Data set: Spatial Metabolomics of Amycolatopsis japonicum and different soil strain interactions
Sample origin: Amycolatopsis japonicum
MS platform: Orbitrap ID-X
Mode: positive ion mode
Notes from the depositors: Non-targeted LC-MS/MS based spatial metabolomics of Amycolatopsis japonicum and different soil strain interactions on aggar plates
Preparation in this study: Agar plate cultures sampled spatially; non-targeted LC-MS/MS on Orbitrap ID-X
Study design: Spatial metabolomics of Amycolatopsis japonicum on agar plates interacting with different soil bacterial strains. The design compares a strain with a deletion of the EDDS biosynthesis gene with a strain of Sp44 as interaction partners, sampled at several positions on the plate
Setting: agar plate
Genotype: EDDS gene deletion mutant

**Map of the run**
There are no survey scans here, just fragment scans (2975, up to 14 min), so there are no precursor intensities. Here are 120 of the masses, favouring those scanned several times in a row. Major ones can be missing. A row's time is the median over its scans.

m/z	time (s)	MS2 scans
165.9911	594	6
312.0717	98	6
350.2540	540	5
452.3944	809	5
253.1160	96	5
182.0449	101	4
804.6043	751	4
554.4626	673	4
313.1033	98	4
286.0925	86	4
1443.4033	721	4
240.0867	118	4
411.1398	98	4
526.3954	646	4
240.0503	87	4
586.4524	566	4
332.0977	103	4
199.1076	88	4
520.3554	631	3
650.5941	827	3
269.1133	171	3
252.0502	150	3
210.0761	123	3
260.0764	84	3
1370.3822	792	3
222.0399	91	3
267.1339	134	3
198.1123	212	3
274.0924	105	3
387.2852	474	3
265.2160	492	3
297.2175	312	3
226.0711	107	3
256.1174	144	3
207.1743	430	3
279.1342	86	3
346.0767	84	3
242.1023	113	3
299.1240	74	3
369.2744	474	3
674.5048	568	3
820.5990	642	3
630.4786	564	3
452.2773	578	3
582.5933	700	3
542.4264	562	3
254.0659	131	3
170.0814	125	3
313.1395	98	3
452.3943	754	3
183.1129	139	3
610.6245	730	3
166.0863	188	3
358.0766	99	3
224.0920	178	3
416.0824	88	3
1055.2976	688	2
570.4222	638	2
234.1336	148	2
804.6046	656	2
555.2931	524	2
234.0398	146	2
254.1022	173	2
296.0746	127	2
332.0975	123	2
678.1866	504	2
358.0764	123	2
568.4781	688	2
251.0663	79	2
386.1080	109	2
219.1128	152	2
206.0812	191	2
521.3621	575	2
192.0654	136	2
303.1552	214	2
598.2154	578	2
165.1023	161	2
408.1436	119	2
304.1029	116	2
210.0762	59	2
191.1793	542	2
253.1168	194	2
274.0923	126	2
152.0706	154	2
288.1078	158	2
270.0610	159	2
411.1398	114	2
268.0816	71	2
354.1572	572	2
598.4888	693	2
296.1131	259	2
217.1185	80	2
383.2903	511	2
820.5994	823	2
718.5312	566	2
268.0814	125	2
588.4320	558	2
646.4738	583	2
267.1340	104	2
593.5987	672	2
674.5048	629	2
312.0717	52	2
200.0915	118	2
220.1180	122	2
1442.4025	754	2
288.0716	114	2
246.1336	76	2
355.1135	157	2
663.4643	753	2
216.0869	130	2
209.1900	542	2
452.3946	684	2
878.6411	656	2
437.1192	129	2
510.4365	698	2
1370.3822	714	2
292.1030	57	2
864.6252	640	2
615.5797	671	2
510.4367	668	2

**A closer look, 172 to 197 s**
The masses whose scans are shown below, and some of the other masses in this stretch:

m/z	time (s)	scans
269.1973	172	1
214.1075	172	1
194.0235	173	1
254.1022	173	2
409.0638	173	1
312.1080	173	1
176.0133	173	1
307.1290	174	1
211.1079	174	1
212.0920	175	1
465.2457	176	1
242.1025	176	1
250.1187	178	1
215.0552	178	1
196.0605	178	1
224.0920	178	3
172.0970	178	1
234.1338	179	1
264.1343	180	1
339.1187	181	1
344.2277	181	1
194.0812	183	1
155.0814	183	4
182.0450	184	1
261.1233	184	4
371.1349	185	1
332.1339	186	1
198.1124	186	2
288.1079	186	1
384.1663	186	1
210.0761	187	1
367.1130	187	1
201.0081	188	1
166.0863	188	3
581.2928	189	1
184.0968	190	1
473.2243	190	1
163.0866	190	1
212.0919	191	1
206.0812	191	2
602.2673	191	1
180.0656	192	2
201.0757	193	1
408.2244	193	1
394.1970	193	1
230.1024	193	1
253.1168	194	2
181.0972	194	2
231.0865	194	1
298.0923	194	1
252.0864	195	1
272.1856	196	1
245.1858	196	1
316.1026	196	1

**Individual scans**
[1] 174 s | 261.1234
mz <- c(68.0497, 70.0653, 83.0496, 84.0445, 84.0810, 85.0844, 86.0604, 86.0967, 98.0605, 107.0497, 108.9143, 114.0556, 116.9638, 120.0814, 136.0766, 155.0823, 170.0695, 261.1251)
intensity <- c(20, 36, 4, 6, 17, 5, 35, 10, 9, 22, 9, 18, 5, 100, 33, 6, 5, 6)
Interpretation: Likely formula C14H16N2O3 ([M+H]+, ion C14H17N2O3+). Likely class: Carboxylic acids and derivatives.
Assigned peaks:
- 261.1251 C14H17N2O3+ (precursor)
- 120.0814 C8H10N+
- 114.0556 C5H8NO2+
- 107.0497 C7H7O+
- 98.0605 C5H8NO+
- 86.0967 C5H12N+
- 86.0604 C4H8NO+
- 84.0810 C5H10N+
- 84.0445 C4H6NO+
- 70.0653 C4H8N+
- 68.0497 C4H6N+

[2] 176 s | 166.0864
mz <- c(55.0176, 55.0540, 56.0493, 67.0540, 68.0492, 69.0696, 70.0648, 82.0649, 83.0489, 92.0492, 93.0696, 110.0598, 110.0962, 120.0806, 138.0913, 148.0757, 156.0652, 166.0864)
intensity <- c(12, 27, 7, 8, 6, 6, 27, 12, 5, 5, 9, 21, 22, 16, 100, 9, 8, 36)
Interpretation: Composition C9H12NO2+; not identified further.
Assigned peaks:
- 166.0864 C9H12NO2+ (precursor)
- 148.0757 C9H10NO+
- 138.0913 C8H12NO+
- 120.0806 C8H10N+
- 110.0962 C7H12N+
- 110.0598 C6H8NO+
- 93.0696 C7H9+
- 92.0492 C6H6N+
- 83.0489 C5H7O+
- 82.0649 C5H8N+
- 70.0648 C4H8N+
- 69.0696 C5H9+
- 68.0492 C4H6N+
- 67.0540 C5H7+
- 56.0493 C3H6N+
- 55.0540 C4H7+
- 55.0176 C3H3O+

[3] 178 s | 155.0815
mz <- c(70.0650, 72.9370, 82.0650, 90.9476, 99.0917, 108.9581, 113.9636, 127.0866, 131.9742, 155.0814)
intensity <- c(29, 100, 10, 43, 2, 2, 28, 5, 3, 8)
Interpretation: Tentative composition C7H11N2O2+. Much of the strong signal is not assigned to this ion.

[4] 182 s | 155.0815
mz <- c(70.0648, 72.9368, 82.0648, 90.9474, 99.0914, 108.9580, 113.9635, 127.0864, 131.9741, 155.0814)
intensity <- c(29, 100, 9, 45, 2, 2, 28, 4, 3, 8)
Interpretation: Composition C7H11N2O2+; not identified further. Much of the strong signal is not assigned to this ion.

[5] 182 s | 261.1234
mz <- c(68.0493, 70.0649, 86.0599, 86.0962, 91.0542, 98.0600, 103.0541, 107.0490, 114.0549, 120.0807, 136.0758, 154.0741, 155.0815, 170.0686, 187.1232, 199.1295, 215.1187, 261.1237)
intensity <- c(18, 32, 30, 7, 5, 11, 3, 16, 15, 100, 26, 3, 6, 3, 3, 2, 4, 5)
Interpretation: Likely formula C14H16N2O3 ([M+H]+, ion C14H17N2O3+). Likely class: Carboxylic acids and derivatives.
Assigned peaks:
- 261.1237 C14H17N2O3+ (precursor)
- 155.0815 C7H11N2O2+
- 136.0758 C8H10NO+
- 120.0807 C8H10N+
- 114.0549 C5H8NO2+
- 107.0490 C7H7O+
- 98.0600 C5H8NO+
- 91.0542 C7H7+
- 86.0962 C5H12N+
- 86.0599 C4H8NO+
- 70.0649 C4H8N+
- 68.0493 C4H6N+

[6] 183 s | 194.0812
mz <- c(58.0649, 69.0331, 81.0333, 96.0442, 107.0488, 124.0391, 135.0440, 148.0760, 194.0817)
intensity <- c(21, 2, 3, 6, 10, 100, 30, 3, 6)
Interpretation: Composition C10H12NO3+; not identified further.
Assigned peaks:
- 194.0817 C10H12NO3+ (precursor)
- 135.0440 C8H7O2+
- 124.0391 C6H6NO2+
- 107.0488 C7H7O+
- 96.0442 C5H6NO+
- 58.0649 C3H8N+
Possible structures for C10H11NO3 [M+H]+ (probability):
- O=C(OCC=CCO)c1ccccn1 (in silico) (21%)
- O=C(OCC=CCO)c1ccncc1 (9%)
- not listed (70%)

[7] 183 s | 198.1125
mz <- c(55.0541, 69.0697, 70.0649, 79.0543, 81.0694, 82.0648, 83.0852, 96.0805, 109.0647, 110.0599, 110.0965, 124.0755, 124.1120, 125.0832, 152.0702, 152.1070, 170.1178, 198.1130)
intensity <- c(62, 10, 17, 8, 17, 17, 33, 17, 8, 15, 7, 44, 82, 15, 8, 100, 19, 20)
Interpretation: Composition C10H16NO3+; not identified further.
Assigned peaks:
- 198.1130 C10H16NO3+ (precursor)
- 170.1178 C9H16NO2+
- 152.1070 C9H14NO+
- 152.0702 C8H10NO2+
- 124.1120 C8H14N+
- 124.0755 C7H10NO+
- 110.0965 C7H12N+
- 110.0599 C6H8NO+
- 109.0647 C7H9O+
- 96.0805 C6H10N+
- 83.0852 C6H11+
- 82.0648 C5H8N+
- 81.0694 C6H9+
- 79.0543 C6H7+
- 70.0649 C4H8N+
- 69.0697 C5H9+
- 55.0541 C4H7+

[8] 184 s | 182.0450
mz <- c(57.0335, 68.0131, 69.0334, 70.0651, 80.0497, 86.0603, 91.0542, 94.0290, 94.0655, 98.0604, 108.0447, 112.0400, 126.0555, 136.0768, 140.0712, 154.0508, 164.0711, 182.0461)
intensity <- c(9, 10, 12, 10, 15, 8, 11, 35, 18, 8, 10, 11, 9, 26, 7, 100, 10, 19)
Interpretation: Tentative composition C8H8NO4+.

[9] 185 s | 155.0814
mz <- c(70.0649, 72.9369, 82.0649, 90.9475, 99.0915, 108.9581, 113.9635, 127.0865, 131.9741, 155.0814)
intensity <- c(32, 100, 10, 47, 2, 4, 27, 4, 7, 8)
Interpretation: Tentative composition C7H11N2O2+. Much of the strong signal is not assigned to this ion.

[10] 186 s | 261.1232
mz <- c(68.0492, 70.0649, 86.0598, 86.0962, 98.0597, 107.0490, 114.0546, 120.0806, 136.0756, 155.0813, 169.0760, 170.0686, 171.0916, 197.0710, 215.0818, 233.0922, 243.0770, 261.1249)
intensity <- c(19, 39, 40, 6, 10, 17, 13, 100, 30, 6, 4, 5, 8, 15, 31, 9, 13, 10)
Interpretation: Likely formula C14H16N2O3 ([M+H]+, ion C14H17N2O3+). Likely class: Carboxylic acids and derivatives.
Assigned peaks:
- 261.1249 C14H17N2O3+ (precursor)
- 233.0922 C12H13N2O3+
- 215.0818 C12H11N2O2+
- 197.0710 C12H9N2O+
- 171.0916 C11H11N2+
- 169.0760 C11H9N2+
- 155.0813 C7H11N2O2+
- 136.0756 C8H10NO+
- 120.0806 C8H10N+
- 114.0546 C5H8NO2+
- 107.0490 C7H7O+
- 98.0597 C5H8NO+
- 86.0962 C5H12N+
- 86.0598 C4H8NO+
- 70.0649 C4H8N+
- 68.0492 C4H6N+

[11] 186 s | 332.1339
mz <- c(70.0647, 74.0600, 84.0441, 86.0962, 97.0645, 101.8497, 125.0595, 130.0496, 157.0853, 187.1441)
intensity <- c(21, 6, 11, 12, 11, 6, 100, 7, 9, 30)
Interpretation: Tentative composition C14H22NO8+.
Assigned peaks:
- 157.0853 C8H13O3+
- 130.0496 C5H8NO3+
- 125.0595 C7H9O2+
- 97.0645 C6H9O+
- 86.0962 C5H12N+
- 84.0441 C4H6NO+
- 74.0600 C3H8NO+
- 70.0647 C4H8N+
Possible structures for C14H21NO8 [M+H]+ (probability):
- CC1(C)OC2OC(C(=O)NCC(=O)O)C3OC(C)(C)OC3C2O1 (42%)
- not listed (58%)

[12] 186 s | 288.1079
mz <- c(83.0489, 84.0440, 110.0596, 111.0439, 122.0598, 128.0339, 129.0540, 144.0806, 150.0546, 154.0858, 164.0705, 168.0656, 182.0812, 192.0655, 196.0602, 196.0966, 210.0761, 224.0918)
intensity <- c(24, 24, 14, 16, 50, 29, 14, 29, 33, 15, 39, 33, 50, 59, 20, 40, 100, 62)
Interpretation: Likely formula C12H17NO7 ([M+H]+, ion C12H18NO7+). Likely class: Carboxylic acids and derivatives.
Assigned peaks:
- 224.0918 C11H14NO4+
- 210.0761 C10H12NO4+
- 196.0966 C10H14NO3+
- 196.0602 C9H10NO4+
- 192.0655 C10H10NO3+
- 182.0812 C9H12NO3+
- 168.0656 C8H10NO3+
- 164.0705 C9H10NO2+
- 154.0858 C8H12NO2+
- 150.0546 C8H8NO2+
- 144.0806 C10H10N+
- 129.0540 C6H9O3+
- 128.0339 C5H6NO3+
- 122.0598 C7H8NO+
- 111.0439 C6H7O2+
- 110.0596 C6H8NO+
- 84.0440 C4H6NO+
- 83.0489 C5H7O+

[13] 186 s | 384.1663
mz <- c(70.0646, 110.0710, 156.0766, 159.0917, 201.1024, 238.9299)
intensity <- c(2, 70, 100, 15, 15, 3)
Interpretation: Likely formula C19H21N5O4 ([M+H]+, ion C19H22N5O4+). Likely class: Carboxylic acids and derivatives.
Assigned peaks:
- 201.1024 C12H13N2O+
- 159.0917 C10H11N2+
- 156.0766 C6H10N3O2+
- 110.0710 C5H8N3+
Possible structures for C19H21N5O4 [M+H]+ (probability):
- CC(=O)NC(Cc1c[nH]c2ccccc12)C(=O)NC(Cc1cnc[nH]1)C(=O)O (in silico) (23%)
- not listed (77%)

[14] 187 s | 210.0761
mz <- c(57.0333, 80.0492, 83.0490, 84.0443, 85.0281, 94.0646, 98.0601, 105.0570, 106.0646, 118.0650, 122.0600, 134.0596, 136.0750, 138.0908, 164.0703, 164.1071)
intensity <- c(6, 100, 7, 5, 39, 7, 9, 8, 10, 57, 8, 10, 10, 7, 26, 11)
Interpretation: Composition C10H12NO4+; not identified further.
Assigned peaks:
- 164.0703 C9H10NO2+
- 138.0908 C8H12NO+
- 136.0750 C8H10NO+
- 134.0596 C8H8NO+
- 122.0600 C7H8NO+
- 118.0650 C8H8N+
- 106.0646 C7H8N+
- 98.0601 C5H8NO+
- 94.0646 C6H8N+
- 85.0281 C4H5O2+
- 84.0443 C4H6NO+
- 83.0490 C5H7O+
- 80.0492 C5H6N+
- 57.0333 C3H5O+

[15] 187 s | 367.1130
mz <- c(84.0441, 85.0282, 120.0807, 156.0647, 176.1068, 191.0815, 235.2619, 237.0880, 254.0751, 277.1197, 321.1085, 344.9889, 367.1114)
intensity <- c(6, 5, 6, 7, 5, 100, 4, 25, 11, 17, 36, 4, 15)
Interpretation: Precursor loses C6H8O6 to 191.0815. Small ions: 120.0807 C8H10N+, 85.0282 C4H5O2+, 84.0441 C4H6NO+.

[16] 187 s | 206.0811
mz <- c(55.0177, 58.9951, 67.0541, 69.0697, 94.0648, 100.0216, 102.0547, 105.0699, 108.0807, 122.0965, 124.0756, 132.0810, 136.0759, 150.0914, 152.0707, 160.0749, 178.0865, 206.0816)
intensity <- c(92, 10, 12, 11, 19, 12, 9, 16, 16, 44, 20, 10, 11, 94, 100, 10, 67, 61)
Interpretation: Composition C11H12NO3+; not identified further.
Assigned peaks:
- 206.0816 C11H12NO3+ (precursor)
- 178.0865 C10H12NO2+
- 160.0749 C10H10NO+
- 152.0707 C8H10NO2+
- 150.0914 C9H12NO+
- 136.0759 C8H10NO+
- 132.0810 C9H10N+
- 124.0756 C7H10NO+
- 122.0965 C8H12N+
- 108.0807 C7H10N+
- 105.0699 C8H9+
- 102.0547 C4H8NO2+
- 94.0648 C6H8N+
- 69.0697 C5H9+
- 67.0541 C5H7+
- 55.0177 C3H3O+

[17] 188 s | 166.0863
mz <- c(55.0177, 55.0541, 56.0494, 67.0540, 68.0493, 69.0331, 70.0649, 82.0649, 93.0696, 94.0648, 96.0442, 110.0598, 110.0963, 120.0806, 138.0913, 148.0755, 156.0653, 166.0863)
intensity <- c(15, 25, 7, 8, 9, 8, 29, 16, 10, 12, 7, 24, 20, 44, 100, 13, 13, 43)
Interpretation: Composition C9H12NO2+; not identified further.
Assigned peaks:
- 166.0863 C9H12NO2+ (precursor)
- 148.0755 C9H10NO+
- 138.0913 C8H12NO+
- 120.0806 C8H10N+
- 110.0963 C7H12N+
- 110.0598 C6H8NO+
- 96.0442 C5H6NO+
- 94.0648 C6H8N+
- 93.0696 C7H9+
- 82.0649 C5H8N+
- 70.0649 C4H8N+
- 69.0331 C4H5O+
- 68.0493 C4H6N+
- 67.0540 C5H7+
- 56.0494 C3H6N+
- 55.0541 C4H7+
- 55.0177 C3H3O+

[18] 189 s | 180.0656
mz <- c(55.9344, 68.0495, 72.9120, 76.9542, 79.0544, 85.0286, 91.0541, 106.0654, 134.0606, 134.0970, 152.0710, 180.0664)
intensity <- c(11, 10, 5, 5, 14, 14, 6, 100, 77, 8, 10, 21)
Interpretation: Composition C9H10NO3+; not identified further.
Assigned peaks:
- 180.0664 C9H10NO3+ (precursor)
- 152.0710 C8H10NO2+
- 134.0606 C8H8NO+
- 106.0654 C7H8N+
- 91.0541 C7H7+
- 85.0286 C4H5O2+
- 79.0544 C6H7+
- 68.0495 C4H6N+
Possible structures (probability):
- 2-pyrrol-1-ylpentanedioic acid, O=C(O)CCC(C(=O)O)n1cccc1 as [M+H-H2O]+ (21%)
- 8-oxo-6,7-dihydro-5H-indolizine-5-carboxylic acid, O=C1CCC(C(=O)O)n2cccc21 as [M+H]+ (3%)
- not listed (76%)

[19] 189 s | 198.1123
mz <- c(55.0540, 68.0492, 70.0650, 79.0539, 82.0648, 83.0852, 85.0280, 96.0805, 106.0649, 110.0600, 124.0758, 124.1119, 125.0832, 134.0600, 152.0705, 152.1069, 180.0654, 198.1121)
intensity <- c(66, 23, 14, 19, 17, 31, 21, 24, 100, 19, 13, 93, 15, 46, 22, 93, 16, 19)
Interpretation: Composition C10H16NO3+; not identified further.
Assigned peaks:
- 198.1121 C10H16NO3+ (precursor)
- 152.1069 C9H14NO+
- 152.0705 C8H10NO2+
- 134.0600 C8H8NO+
- 124.1119 C8H14N+
- 124.0758 C7H10NO+
- 110.0600 C6H8NO+
- 106.0649 C7H8N+
- 96.0805 C6H10N+
- 85.0280 C4H5O2+
- 83.0852 C6H11+
- 82.0648 C5H8N+
- 79.0539 C6H7+
- 70.0650 C4H8N+
- 68.0492 C4H6N+
- 55.0540 C4H7+

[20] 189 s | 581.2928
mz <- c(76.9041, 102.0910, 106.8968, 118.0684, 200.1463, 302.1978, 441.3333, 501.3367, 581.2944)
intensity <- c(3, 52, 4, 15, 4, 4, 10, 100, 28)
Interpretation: Candidate ion formulas, none certain: C26H49N2O8S2+ 0.26. Small ions: 102.0910 C5H12NO+.

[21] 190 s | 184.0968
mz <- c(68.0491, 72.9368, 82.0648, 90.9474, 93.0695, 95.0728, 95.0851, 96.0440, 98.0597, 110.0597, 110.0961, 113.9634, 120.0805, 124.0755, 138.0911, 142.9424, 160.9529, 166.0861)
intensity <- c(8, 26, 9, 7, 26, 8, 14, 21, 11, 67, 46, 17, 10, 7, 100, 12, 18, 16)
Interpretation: Likely formula C9H13NO3 ([M+H]+, ion C9H14NO3+).
Assigned peaks:
- 166.0861 C9H12NO2+
- 138.0911 C8H12NO+
- 124.0755 C7H10NO+
- 120.0805 C8H10N+
- 110.0961 C7H12N+
- 110.0597 C6H8NO+
- 98.0597 C5H8NO+
- 96.0440 C5H6NO+
- 95.0851 C7H11+
- 93.0695 C7H9+
- 82.0648 C5H8N+
- 68.0491 C4H6N+

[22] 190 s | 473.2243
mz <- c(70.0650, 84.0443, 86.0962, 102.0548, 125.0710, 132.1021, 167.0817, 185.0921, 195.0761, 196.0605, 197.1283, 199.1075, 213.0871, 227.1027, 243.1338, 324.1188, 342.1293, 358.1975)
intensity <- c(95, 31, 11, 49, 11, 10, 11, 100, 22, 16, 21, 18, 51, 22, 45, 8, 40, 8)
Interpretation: Likely formula C20H32N4O9 ([M+H]+, ion C20H33N4O9+).
Assigned peaks:
- 358.1975 C16H28N3O6+
- 342.1293 C14H20N3O7+
- 324.1188 C14H18N3O6+
- 243.1338 C11H19N2O4+
- 227.1027 C10H15N2O4+
- 213.0871 C9H13N2O4+
- 199.1075 C9H15N2O3+
- 197.1283 C10H17N2O2+
- 196.0605 C9H10NO4+
- 195.0761 C9H11N2O3+
- 185.0921 C8H13N2O3+
- 167.0817 C8H11N2O2+
- 132.1021 C6H14NO2+
- 125.0710 C6H9N2O+
- 102.0548 C4H8NO2+
- 86.0962 C5H12N+
- 84.0443 C4H6NO+
- 70.0650 C4H8N+

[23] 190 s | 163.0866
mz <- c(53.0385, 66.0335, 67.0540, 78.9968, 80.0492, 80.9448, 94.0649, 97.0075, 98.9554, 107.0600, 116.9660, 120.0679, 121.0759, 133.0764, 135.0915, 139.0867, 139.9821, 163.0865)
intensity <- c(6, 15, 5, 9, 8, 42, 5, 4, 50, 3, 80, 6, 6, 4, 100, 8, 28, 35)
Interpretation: Composition C9H11N2O+; not identified further. This ion alone may not settle the call. Much of the strong signal is not assigned to this ion.

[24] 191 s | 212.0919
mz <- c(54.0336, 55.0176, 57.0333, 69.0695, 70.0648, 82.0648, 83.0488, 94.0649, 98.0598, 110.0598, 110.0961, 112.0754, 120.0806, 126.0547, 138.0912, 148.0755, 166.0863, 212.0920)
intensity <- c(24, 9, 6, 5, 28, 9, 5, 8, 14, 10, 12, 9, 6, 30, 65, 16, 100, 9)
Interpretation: Composition C10H14NO4+; not identified further.
Assigned peaks:
- 212.0920 C10H14NO4+ (precursor)
- 166.0863 C9H12NO2+
- 148.0755 C9H10NO+
- 138.0912 C8H12NO+
- 126.0547 C6H8NO2+
- 120.0806 C8H10N+
- 112.0754 C6H10NO+
- 110.0961 C7H12N+
- 110.0598 C6H8NO+
- 98.0598 C5H8NO+
- 94.0649 C6H8N+
- 83.0488 C5H7O+
- 82.0648 C5H8N+
- 70.0648 C4H8N+
- 69.0695 C5H9+
- 57.0333 C3H5O+
- 55.0176 C3H3O+
- 54.0336 C3H4N+

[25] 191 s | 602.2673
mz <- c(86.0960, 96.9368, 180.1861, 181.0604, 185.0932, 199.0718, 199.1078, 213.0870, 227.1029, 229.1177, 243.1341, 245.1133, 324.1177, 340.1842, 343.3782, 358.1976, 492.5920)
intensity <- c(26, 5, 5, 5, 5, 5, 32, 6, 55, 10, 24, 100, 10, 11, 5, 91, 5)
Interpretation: Likely formula C25H39N5O12 ([M+H]+, ion C25H40N5O12+). Likely class: Polypeptides.
Assigned peaks:
- 358.1976 C16H28N3O6+
- 324.1177 C14H18N3O6+
- 245.1133 C10H17N2O5+
- 243.1341 C11H19N2O4+
- 229.1177 C10H17N2O4+
- 227.1029 C10H15N2O4+
- 213.0870 C9H13N2O4+
- 199.1078 C9H15N2O3+
- 199.0718 C8H11N2O4+
- 181.0604 C8H9N2O3+
- 86.0960 C5H12N+

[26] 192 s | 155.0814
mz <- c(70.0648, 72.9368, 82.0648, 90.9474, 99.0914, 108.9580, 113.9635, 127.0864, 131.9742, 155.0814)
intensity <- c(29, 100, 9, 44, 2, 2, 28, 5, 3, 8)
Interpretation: Tentative composition C7H11N2O2+. Much of the strong signal is not assigned to this ion.

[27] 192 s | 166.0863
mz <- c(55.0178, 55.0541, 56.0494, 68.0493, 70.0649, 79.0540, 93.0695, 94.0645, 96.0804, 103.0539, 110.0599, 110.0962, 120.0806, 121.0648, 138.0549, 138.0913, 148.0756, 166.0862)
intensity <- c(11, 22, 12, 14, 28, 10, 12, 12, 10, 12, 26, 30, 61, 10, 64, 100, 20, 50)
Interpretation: Elutes with scan 21, and together they fit one molecule, C9H13NO3, as [M+H]+ there and [M+H-H2O]+ here. That would make the ion C9H12NO2+.
Assigned peaks:
- 166.0862 C9H12NO2+ (precursor)
- 148.0756 C9H10NO+
- 138.0913 C8H12NO+
- 138.0549 C7H8NO2+
- 121.0648 C8H9O+
- 120.0806 C8H10N+
- 110.0962 C7H12N+
- 110.0599 C6H8NO+
- 103.0539 C8H7+
- 96.0804 C6H10N+
- 94.0645 C6H8N+
- 93.0695 C7H9+
- 79.0540 C6H7+
- 70.0649 C4H8N+
- 68.0493 C4H6N+
- 56.0494 C3H6N+
- 55.0541 C4H7+
- 55.0178 C3H3O+

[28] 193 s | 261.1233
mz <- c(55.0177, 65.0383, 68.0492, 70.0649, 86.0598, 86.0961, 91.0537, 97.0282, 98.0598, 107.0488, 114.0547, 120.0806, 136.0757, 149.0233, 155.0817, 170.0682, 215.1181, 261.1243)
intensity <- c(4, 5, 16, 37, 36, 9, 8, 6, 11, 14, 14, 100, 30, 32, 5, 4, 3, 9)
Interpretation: Composition C14H17N2O3+; not identified further. Likely class: Carboxylic acids and derivatives.
Assigned peaks:
- 261.1243 C14H17N2O3+ (precursor)
- 155.0817 C7H11N2O2+
- 149.0233 C8H5O3+
- 136.0757 C8H10NO+
- 120.0806 C8H10N+
- 114.0547 C5H8NO2+
- 107.0488 C7H7O+
- 98.0598 C5H8NO+
- 97.0282 C5H5O2+
- 91.0537 C7H7+
- 86.0961 C5H12N+
- 86.0598 C4H8NO+
- 70.0649 C4H8N+
- 68.0492 C4H6N+
- 65.0383 C5H5+

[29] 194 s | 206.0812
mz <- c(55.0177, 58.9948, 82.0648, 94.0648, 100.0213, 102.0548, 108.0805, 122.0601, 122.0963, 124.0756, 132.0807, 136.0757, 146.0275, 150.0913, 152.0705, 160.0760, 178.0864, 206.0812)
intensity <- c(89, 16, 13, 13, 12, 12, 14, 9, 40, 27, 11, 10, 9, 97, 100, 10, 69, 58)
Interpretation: Composition C11H12NO3+; not identified further.
Assigned peaks:
- 206.0812 C11H12NO3+ (precursor)
- 178.0864 C10H12NO2+
- 160.0760 C10H10NO+
- 152.0705 C8H10NO2+
- 150.0913 C9H12NO+
- 136.0757 C8H10NO+
- 132.0807 C9H10N+
- 124.0756 C7H10NO+
- 122.0963 C8H12N+
- 122.0601 C7H8NO+
- 108.0805 C7H10N+
- 102.0548 C4H8NO2+
- 94.0648 C6H8N+
- 82.0648 C5H8N+
- 55.0177 C3H3O+

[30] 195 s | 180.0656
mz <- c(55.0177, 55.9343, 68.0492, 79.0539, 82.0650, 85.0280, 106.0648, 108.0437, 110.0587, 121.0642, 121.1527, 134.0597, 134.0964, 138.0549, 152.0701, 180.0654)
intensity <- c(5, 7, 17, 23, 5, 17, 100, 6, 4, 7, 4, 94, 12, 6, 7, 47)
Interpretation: Composition C9H10NO3+; not identified further.
Assigned peaks:
- 180.0654 C9H10NO3+ (precursor)
- 152.0701 C8H10NO2+
- 138.0549 C7H8NO2+
- 134.0597 C8H8NO+
- 121.0642 C8H9O+
- 108.0437 C6H6NO+
- 106.0648 C7H8N+
- 85.0280 C4H5O2+
- 82.0650 C5H8N+
- 79.0539 C6H7+
- 68.0492 C4H6N+
- 55.0177 C3H3O+
Possible structures (probability):
- 2-pyrrol-1-ylpentanedioic acid, O=C(O)CCC(C(=O)O)n1cccc1 as [M+H-H2O]+ (21%)
- 8-oxo-6,7-dihydro-5H-indolizine-5-carboxylic acid, O=C1CCC(C(=O)O)n2cccc21 as [M+H]+ (3%)
- not listed (76%)

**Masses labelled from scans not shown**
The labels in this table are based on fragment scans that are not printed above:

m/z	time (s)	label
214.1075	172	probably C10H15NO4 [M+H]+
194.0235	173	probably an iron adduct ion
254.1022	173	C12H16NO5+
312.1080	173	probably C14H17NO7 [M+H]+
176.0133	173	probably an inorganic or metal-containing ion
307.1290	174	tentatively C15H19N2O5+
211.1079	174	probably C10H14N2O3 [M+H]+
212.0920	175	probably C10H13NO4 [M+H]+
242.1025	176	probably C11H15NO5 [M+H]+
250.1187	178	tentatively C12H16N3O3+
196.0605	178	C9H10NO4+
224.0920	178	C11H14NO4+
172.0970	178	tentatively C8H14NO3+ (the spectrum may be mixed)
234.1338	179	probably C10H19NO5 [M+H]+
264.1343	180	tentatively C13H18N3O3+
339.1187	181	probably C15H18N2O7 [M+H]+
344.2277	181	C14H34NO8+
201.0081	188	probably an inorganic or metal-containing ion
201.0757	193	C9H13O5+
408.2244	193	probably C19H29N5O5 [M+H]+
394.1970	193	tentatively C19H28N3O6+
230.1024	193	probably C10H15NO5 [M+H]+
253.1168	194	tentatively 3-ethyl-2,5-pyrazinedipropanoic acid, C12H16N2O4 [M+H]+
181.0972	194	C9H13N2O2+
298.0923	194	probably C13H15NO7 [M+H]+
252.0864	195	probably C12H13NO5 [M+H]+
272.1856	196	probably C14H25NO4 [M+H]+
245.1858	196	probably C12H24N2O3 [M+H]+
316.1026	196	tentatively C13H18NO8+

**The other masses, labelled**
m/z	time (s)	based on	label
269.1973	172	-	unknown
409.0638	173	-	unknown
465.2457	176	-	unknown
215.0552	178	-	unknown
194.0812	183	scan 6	C10H12NO3+
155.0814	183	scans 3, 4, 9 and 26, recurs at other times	tentatively C7H11N2O2+ (the spectrum may be mixed) (perhaps background, or a peak's tail)
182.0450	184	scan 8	tentatively C8H8NO4+
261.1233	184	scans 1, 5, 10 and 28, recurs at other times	probably C14H16N2O3 [M+H]+ (perhaps background, or a peak's tail)
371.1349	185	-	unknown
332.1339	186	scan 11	tentatively C14H22NO8+
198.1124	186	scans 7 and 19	C10H16NO3+
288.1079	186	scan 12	probably C12H17NO7 [M+H]+
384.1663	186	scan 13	probably C19H21N5O4 [M+H]+
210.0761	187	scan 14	C10H12NO4+
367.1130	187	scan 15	unknown
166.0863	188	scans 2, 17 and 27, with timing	probably [M+H-H2O]+ of the molecule that gives 184.0968 (C9H13NO3)
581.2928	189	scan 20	unknown
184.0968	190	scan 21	probably C9H13NO3 [M+H]+
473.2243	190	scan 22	probably C20H32N4O9 [M+H]+
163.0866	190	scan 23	probably C9H11N2O+ (the spectrum may be mixed)
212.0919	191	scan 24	C10H14NO4+
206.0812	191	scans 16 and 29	C11H12NO3+
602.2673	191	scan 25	probably C25H39N5O12 [M+H]+
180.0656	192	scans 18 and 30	C9H10NO3+
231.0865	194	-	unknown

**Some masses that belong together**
- At 190 s, 2 masses probably come from one molecule, C9H13NO3: 184.0968 [M+H]+ and 166.0863 [M+H-H2O]+.